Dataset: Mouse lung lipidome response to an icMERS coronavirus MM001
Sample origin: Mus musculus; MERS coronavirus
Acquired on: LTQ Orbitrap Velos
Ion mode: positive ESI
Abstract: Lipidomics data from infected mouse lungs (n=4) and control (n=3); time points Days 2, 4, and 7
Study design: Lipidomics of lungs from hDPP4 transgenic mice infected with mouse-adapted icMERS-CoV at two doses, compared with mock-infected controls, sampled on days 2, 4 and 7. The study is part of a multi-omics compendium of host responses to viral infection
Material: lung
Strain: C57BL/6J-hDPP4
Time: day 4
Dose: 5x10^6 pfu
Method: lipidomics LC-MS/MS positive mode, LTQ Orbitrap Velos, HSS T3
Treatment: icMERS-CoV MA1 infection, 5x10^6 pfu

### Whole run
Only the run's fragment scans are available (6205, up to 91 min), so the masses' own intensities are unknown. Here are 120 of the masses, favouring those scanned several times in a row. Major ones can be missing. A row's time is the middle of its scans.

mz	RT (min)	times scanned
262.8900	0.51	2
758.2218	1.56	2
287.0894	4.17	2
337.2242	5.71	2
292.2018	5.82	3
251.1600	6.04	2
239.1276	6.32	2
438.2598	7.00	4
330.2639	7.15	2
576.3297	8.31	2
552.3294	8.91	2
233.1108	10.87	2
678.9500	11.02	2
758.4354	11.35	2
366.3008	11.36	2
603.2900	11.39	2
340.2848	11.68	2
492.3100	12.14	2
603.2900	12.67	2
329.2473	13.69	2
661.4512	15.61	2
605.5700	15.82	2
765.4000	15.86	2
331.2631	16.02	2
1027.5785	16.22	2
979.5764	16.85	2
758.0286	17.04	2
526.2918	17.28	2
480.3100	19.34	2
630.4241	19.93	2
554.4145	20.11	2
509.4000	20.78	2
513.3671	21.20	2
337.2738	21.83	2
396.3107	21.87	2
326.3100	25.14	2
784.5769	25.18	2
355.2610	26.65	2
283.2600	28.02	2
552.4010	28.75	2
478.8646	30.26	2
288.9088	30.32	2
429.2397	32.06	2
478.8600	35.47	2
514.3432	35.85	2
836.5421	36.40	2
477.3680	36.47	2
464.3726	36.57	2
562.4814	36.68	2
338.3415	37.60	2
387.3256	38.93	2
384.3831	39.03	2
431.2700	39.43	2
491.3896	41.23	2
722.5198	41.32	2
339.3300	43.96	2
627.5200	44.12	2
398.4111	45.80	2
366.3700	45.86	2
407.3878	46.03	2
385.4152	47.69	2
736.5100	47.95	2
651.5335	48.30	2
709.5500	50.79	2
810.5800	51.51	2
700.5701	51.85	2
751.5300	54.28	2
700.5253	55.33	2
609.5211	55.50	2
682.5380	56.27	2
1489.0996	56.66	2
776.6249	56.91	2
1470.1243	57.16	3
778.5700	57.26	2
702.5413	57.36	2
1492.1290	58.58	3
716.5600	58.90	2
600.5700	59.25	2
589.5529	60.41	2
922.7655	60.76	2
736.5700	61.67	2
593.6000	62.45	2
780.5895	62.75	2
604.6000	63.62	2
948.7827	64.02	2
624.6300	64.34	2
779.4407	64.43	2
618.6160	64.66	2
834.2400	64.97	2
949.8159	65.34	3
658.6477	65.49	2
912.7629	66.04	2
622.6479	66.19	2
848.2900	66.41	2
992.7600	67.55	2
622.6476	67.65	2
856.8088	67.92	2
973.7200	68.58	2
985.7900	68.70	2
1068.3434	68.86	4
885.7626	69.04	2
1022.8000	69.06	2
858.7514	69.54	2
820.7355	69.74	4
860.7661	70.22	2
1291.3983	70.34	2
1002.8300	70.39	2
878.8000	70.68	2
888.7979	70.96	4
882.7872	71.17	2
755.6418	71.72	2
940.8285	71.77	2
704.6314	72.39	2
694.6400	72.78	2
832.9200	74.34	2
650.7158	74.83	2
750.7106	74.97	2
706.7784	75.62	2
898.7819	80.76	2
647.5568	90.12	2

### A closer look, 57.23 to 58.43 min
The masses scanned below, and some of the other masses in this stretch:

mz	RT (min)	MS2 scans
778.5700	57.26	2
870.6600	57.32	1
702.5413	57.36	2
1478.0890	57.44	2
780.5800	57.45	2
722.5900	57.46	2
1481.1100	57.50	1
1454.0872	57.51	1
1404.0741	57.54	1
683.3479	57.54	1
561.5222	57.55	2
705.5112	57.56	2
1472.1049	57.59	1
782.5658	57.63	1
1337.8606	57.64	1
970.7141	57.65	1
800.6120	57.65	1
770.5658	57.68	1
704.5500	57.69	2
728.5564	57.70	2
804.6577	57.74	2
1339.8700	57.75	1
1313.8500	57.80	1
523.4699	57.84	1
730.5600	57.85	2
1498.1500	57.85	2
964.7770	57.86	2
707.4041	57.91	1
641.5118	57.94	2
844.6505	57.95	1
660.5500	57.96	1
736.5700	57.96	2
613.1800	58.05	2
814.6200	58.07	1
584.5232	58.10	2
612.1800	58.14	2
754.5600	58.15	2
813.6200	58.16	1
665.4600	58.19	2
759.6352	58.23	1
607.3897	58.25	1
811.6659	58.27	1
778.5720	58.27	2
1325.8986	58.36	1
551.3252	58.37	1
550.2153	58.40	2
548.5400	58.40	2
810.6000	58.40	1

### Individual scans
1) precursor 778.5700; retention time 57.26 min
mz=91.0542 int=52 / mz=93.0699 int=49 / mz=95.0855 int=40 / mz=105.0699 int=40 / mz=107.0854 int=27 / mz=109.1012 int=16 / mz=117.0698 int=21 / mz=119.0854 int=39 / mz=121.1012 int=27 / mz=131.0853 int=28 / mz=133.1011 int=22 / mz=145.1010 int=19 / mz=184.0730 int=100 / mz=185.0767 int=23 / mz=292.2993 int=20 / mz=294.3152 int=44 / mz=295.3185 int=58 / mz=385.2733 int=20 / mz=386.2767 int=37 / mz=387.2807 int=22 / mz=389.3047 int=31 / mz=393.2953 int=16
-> The ion is best explained as C45H81NO7P+.

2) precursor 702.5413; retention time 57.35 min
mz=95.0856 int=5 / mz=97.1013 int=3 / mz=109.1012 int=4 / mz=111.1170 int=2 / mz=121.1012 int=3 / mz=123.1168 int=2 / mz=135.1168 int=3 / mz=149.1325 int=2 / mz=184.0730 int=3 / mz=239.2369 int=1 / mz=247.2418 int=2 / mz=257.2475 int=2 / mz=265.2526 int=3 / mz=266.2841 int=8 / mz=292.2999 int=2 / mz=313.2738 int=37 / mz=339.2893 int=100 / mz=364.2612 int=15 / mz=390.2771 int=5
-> Composition C39H77NO7P+; not identified further. Estimated probability 0.99. Likely class: Glycerophospholipids.

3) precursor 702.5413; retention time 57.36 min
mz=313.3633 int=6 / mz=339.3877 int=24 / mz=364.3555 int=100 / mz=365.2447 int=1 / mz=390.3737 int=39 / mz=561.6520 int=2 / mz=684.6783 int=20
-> Composition C39H77NO7P+; not identified further. Estimated probability 0.97. Likely class: Glycerophospholipids. A better scan would help confirm this.

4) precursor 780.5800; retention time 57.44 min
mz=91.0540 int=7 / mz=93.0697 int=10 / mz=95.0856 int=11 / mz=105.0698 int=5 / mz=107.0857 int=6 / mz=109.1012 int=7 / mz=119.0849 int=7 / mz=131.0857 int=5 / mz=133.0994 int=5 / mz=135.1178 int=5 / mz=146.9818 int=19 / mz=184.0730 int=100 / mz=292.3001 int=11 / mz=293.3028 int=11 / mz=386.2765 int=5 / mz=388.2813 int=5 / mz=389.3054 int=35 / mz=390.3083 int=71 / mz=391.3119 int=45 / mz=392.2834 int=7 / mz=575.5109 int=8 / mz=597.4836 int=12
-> By mass alone: 109.1012 C8H13+, 107.0857 C8H11+, 95.0856 C7H11+, 93.0697 C7H9+, 91.0540 C7H7+.

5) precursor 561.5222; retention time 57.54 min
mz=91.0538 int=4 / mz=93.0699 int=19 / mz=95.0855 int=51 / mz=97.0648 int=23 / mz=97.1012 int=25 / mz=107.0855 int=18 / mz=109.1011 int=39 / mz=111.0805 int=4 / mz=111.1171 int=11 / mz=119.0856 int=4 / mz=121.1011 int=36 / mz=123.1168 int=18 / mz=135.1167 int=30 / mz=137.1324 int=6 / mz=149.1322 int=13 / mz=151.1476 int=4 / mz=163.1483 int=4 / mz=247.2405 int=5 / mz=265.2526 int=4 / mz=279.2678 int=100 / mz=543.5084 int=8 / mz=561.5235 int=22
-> Peaks explained: 279.2678 C19H35O+, 121.1011 C9H13+, 109.1011 C8H13+, 95.0855 C7H11+. Ion C37H69O3+, likely [M+H]+ of C37H68O3; structure open. Estimated probability 0.82.

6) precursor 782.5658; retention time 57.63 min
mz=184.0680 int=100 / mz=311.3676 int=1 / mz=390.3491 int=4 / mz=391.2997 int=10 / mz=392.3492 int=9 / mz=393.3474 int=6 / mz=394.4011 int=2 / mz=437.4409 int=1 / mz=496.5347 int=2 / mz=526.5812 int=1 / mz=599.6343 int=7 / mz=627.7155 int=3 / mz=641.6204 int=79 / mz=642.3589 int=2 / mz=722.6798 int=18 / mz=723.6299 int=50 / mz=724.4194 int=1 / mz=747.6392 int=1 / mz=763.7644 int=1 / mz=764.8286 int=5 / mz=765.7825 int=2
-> Assigned ions: 393.3474 C22H50O3P+, 392.3492 C25H46NO2+. Tentative composition C44H81NO8P+. Some main peaks are unassigned, so the spectrum may be mixed.

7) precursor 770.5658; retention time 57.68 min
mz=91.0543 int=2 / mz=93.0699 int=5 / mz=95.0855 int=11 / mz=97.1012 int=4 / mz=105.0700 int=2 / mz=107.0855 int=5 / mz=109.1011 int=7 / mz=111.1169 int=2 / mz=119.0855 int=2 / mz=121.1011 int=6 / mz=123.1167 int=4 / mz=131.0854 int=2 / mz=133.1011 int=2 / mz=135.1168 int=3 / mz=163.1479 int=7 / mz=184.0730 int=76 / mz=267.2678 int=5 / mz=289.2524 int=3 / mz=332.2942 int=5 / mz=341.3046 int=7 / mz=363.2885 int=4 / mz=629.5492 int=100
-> Fragments: 629.5492 C41H73O4+, 184.0730 C5H15NO4P+. Composition C43H81NO8P+; not identified further. Estimated probability 1.00. Likely class: Glycerophospholipids.

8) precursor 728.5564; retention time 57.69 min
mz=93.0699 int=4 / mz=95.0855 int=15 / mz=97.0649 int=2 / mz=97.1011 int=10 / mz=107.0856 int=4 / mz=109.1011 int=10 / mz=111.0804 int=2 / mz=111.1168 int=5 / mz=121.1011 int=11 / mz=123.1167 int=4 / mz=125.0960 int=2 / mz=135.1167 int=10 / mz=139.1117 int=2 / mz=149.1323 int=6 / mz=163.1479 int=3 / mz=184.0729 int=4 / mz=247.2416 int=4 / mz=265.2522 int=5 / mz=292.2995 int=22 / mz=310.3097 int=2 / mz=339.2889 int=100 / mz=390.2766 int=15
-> Assigned ions: 339.2889 C21H39O3+, 292.2995 C20H38N+, 135.1167 C10H15+, 121.1011 C9H13+, 109.1011 C8H13+, 95.0855 C7H11+. Ion C41H79NO7P+, likely [M+H]+ of C41H78NO7P; structure open. Estimated probability 0.91. Likely class: Glycerophospholipids.

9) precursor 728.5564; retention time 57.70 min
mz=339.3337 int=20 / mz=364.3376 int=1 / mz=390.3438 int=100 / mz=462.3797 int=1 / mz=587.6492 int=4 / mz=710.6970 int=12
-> Composition C41H79NO7P+; not identified further. Estimated probability 0.98. Likely class: Glycerophospholipids. A better scan would help confirm this.

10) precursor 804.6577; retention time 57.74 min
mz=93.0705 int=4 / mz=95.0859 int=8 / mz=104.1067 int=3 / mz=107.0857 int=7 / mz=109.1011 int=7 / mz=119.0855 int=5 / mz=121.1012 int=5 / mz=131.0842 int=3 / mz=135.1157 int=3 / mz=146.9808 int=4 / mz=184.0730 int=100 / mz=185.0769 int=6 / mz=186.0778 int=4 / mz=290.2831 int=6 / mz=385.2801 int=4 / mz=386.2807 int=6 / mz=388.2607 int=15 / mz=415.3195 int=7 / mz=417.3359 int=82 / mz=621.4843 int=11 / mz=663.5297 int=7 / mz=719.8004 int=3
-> By mass alone: 121.1012 C9H13+, 109.1011 C8H13+, 107.0857 C8H11+, 95.0859 C7H11+.

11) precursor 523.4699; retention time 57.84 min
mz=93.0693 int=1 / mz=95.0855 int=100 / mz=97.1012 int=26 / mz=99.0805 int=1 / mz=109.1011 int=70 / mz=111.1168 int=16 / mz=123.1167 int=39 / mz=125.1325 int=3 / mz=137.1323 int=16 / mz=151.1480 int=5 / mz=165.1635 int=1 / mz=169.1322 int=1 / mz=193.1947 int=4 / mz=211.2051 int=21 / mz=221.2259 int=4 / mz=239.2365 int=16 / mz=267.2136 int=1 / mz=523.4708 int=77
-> Fragment formulas: 123.1167 C9H15+, 109.1011 C8H13+, 97.1012 C7H13+, 95.0855 C7H11+. Tentative composition C33H63O4+.

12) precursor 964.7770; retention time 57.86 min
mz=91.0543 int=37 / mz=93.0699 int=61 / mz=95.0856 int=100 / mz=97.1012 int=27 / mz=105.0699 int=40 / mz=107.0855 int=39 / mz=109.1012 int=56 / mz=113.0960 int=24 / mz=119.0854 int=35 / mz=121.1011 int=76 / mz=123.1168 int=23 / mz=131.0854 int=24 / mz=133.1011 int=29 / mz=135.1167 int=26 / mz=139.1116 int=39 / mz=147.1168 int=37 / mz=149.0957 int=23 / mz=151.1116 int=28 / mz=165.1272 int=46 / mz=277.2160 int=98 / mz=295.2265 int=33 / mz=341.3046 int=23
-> Assigned ions: 277.2160 C18H29O2+, 95.0856 C7H11+. Tentative composition C57H106NO10+.

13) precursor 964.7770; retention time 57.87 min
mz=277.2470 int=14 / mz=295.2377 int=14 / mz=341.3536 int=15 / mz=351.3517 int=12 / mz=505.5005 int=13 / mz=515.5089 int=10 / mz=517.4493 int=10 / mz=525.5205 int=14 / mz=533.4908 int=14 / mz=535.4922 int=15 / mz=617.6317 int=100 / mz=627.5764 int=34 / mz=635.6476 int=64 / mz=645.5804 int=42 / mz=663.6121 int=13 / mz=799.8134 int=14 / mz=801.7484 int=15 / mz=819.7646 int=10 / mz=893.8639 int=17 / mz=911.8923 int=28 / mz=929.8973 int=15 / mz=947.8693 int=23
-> Tentative composition C57H106NO10+. Estimated probability 0.90. Likely class: Glycerolipids. A better scan would help confirm this.

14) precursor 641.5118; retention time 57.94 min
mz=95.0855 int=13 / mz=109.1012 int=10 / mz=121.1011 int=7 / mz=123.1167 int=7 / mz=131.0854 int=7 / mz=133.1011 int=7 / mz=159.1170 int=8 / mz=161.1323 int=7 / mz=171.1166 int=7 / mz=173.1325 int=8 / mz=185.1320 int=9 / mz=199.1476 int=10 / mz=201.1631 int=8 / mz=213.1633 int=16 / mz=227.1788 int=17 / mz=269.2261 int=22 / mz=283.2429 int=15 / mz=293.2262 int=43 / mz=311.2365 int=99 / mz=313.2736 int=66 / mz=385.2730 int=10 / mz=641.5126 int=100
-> Fragments: 313.2736 C19H37O3+, 311.2365 C22H31O+, 293.2262 C22H29+. Tentative composition C41H69O5+.

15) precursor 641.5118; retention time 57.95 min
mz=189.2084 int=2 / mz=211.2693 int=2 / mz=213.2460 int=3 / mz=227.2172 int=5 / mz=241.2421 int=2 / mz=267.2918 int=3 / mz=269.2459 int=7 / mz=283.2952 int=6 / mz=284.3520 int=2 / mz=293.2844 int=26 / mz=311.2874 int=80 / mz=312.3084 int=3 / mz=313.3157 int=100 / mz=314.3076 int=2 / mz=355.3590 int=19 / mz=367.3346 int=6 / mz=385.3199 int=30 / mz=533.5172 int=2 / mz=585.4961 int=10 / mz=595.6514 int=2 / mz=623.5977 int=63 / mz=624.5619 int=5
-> Composition C41H69O5+; not identified further. A better scan would help confirm this. Some main peaks are unassigned, so the spectrum may be mixed.

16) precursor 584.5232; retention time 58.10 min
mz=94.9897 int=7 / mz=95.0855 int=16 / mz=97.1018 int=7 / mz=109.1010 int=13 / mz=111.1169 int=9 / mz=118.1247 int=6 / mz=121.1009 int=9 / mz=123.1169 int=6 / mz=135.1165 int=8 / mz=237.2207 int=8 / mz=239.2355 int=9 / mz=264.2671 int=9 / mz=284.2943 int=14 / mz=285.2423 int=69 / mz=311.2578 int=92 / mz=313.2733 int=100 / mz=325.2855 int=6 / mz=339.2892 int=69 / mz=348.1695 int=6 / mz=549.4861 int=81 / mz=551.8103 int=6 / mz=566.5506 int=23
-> Assigned ions: 549.4861 C35H65O4+, 313.2733 C19H37O3+, 311.2578 C19H35O3+. DG 32:1, C35H66O5, [M+NH4]+; diacylglycerol by its class-specific fragments. Sum composition; the individual chains are not resolved.

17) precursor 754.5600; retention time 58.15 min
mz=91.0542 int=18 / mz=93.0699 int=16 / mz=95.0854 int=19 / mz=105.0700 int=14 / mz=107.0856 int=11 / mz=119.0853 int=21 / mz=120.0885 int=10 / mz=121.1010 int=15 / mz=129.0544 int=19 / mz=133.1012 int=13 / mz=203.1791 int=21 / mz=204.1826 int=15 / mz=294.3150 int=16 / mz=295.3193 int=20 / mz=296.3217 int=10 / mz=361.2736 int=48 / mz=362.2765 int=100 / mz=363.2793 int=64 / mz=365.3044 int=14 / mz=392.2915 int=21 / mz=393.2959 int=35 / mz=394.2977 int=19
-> By mass alone: 121.1010 C9H13+, 119.0853 C9H11+, 95.0854 C7H11+, 93.0699 C7H9+, 91.0542 C7H7+. Possible markers: 91.0542 (benzyl or tropylium).

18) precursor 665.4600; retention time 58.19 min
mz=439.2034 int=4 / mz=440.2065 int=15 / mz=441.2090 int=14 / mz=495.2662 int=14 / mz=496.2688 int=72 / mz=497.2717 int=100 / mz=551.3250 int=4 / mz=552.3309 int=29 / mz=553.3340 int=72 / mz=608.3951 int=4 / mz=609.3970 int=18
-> Tentative composition C42H64O4P+. The selected precursor is its M+2 isotope peak.

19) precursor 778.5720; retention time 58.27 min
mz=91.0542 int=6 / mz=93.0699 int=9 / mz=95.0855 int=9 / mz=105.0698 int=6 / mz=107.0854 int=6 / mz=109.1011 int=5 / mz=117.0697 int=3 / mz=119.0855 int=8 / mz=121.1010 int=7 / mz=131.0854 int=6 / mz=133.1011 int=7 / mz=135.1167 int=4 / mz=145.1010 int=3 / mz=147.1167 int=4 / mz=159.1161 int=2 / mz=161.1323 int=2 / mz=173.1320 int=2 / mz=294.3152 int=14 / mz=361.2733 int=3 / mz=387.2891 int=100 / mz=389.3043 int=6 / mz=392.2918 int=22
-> Fragment formulas: 387.2891 C25H39O3+, 294.3152 C20H40N+, 95.0855 C7H11+, 93.0699 C7H9+. Composition C45H81NO7P+; not identified further. Estimated probability 1.00. Likely class: Glycerophospholipids.

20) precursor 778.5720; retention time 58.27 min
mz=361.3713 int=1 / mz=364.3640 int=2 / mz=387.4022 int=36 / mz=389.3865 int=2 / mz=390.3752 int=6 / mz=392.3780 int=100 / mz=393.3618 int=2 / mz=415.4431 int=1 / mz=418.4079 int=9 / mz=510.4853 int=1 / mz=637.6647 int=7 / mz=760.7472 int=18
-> Composition C45H81NO7P+; not identified further. A better scan would help confirm this. Some main peaks are unassigned, so the spectrum may be mixed.

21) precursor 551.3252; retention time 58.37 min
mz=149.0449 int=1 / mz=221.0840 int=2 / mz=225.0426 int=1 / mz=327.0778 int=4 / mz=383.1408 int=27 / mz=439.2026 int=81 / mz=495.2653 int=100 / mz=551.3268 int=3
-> Fragments: 495.2653 C30H40O4P+, 439.2026 C26H32O4P+, 383.1408 C22H24O4P+, 327.0778 C18H16O4P+. Ion C34H48O4P+, likely [M+H]+ of C34H47O4P; structure open. Estimated probability 0.75.
Ranked candidates for C34H47O4P [M+H]+:
- bis(2,4-ditert-butylphenyl) phenyl phosphate, CC(C)(C)c1ccc(OP(=O)(Oc2ccccc2)Oc2ccc(C(C)(C)C)cc2C(C)(C)C)c(C(C)(C)C)c1: 0.28
- CC(C)(C)c1ccc(OP(=O)(Oc2ccc(C(C)(C)C)cc2)Oc2ccc(C(C)(C)C)cc2C(C)(C)C)cc1 (in silico): 0.03
- none of these: 0.69

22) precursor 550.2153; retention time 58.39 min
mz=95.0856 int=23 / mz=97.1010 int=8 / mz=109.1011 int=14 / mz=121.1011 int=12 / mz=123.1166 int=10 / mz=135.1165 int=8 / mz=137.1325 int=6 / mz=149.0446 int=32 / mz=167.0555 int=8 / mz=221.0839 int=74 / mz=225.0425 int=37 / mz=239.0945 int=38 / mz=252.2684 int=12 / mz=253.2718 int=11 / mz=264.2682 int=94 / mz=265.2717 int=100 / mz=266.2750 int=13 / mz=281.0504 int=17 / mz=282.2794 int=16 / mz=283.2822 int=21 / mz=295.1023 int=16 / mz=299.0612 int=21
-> By mass alone: 123.1166 C9H15+, 121.1011 C9H13+, 109.1011 C8H13+, 97.1010 C7H13+, 95.0856 C7H11+.

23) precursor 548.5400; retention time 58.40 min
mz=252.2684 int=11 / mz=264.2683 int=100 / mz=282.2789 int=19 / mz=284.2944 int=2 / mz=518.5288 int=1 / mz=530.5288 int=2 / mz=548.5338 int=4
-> Fragments: 282.2789 C18H36NO+, 264.2683 C18H34N+. Cer 18:1;O2/18:0, C36H71NO3, [M+H-H2O]+; ceramide by its class-specific fragments.

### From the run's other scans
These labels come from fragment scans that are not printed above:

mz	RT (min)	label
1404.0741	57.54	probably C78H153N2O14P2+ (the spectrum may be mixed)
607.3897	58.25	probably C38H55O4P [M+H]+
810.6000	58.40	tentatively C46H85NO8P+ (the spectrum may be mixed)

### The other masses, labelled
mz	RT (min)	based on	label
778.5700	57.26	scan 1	C45H81NO7P+
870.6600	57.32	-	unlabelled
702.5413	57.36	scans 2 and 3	C39H77NO7P+
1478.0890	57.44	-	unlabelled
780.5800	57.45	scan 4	unlabelled
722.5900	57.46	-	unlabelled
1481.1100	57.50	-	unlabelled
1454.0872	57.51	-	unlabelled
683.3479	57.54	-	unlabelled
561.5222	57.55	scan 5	probably C37H68O3 [M+H]+
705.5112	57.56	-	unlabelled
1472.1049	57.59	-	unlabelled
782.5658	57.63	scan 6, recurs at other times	tentatively C44H81NO8P+ (the spectrum may be mixed) (perhaps background, or a peak's tail)
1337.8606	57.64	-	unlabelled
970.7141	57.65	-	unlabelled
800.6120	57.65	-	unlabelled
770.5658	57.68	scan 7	C43H81NO8P+
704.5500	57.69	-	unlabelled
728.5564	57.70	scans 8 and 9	probably C41H78NO7P [M+H]+
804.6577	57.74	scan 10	unlabelled
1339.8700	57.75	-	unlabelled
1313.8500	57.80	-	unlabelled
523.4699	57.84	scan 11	tentatively C33H63O4+
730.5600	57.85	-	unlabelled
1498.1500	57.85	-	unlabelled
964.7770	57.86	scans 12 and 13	tentatively C57H106NO10+
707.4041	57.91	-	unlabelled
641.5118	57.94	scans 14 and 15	tentatively C41H69O5+
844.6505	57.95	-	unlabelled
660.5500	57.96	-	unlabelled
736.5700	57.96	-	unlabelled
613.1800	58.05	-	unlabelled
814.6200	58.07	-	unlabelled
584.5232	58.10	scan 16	DG 32:1, C35H66O5 [M+NH4]+
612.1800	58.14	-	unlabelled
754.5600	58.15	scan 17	unlabelled
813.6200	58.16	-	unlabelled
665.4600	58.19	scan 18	perhaps an isotope peak of C42H64O4P+
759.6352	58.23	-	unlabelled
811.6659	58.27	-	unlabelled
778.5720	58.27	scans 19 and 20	C45H81NO7P+
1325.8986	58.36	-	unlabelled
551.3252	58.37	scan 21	probably C34H47O4P [M+H]+
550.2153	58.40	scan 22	unlabelled
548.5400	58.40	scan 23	Cer 18:1;O2/18:0, C36H71NO3 [M+H-H2O]+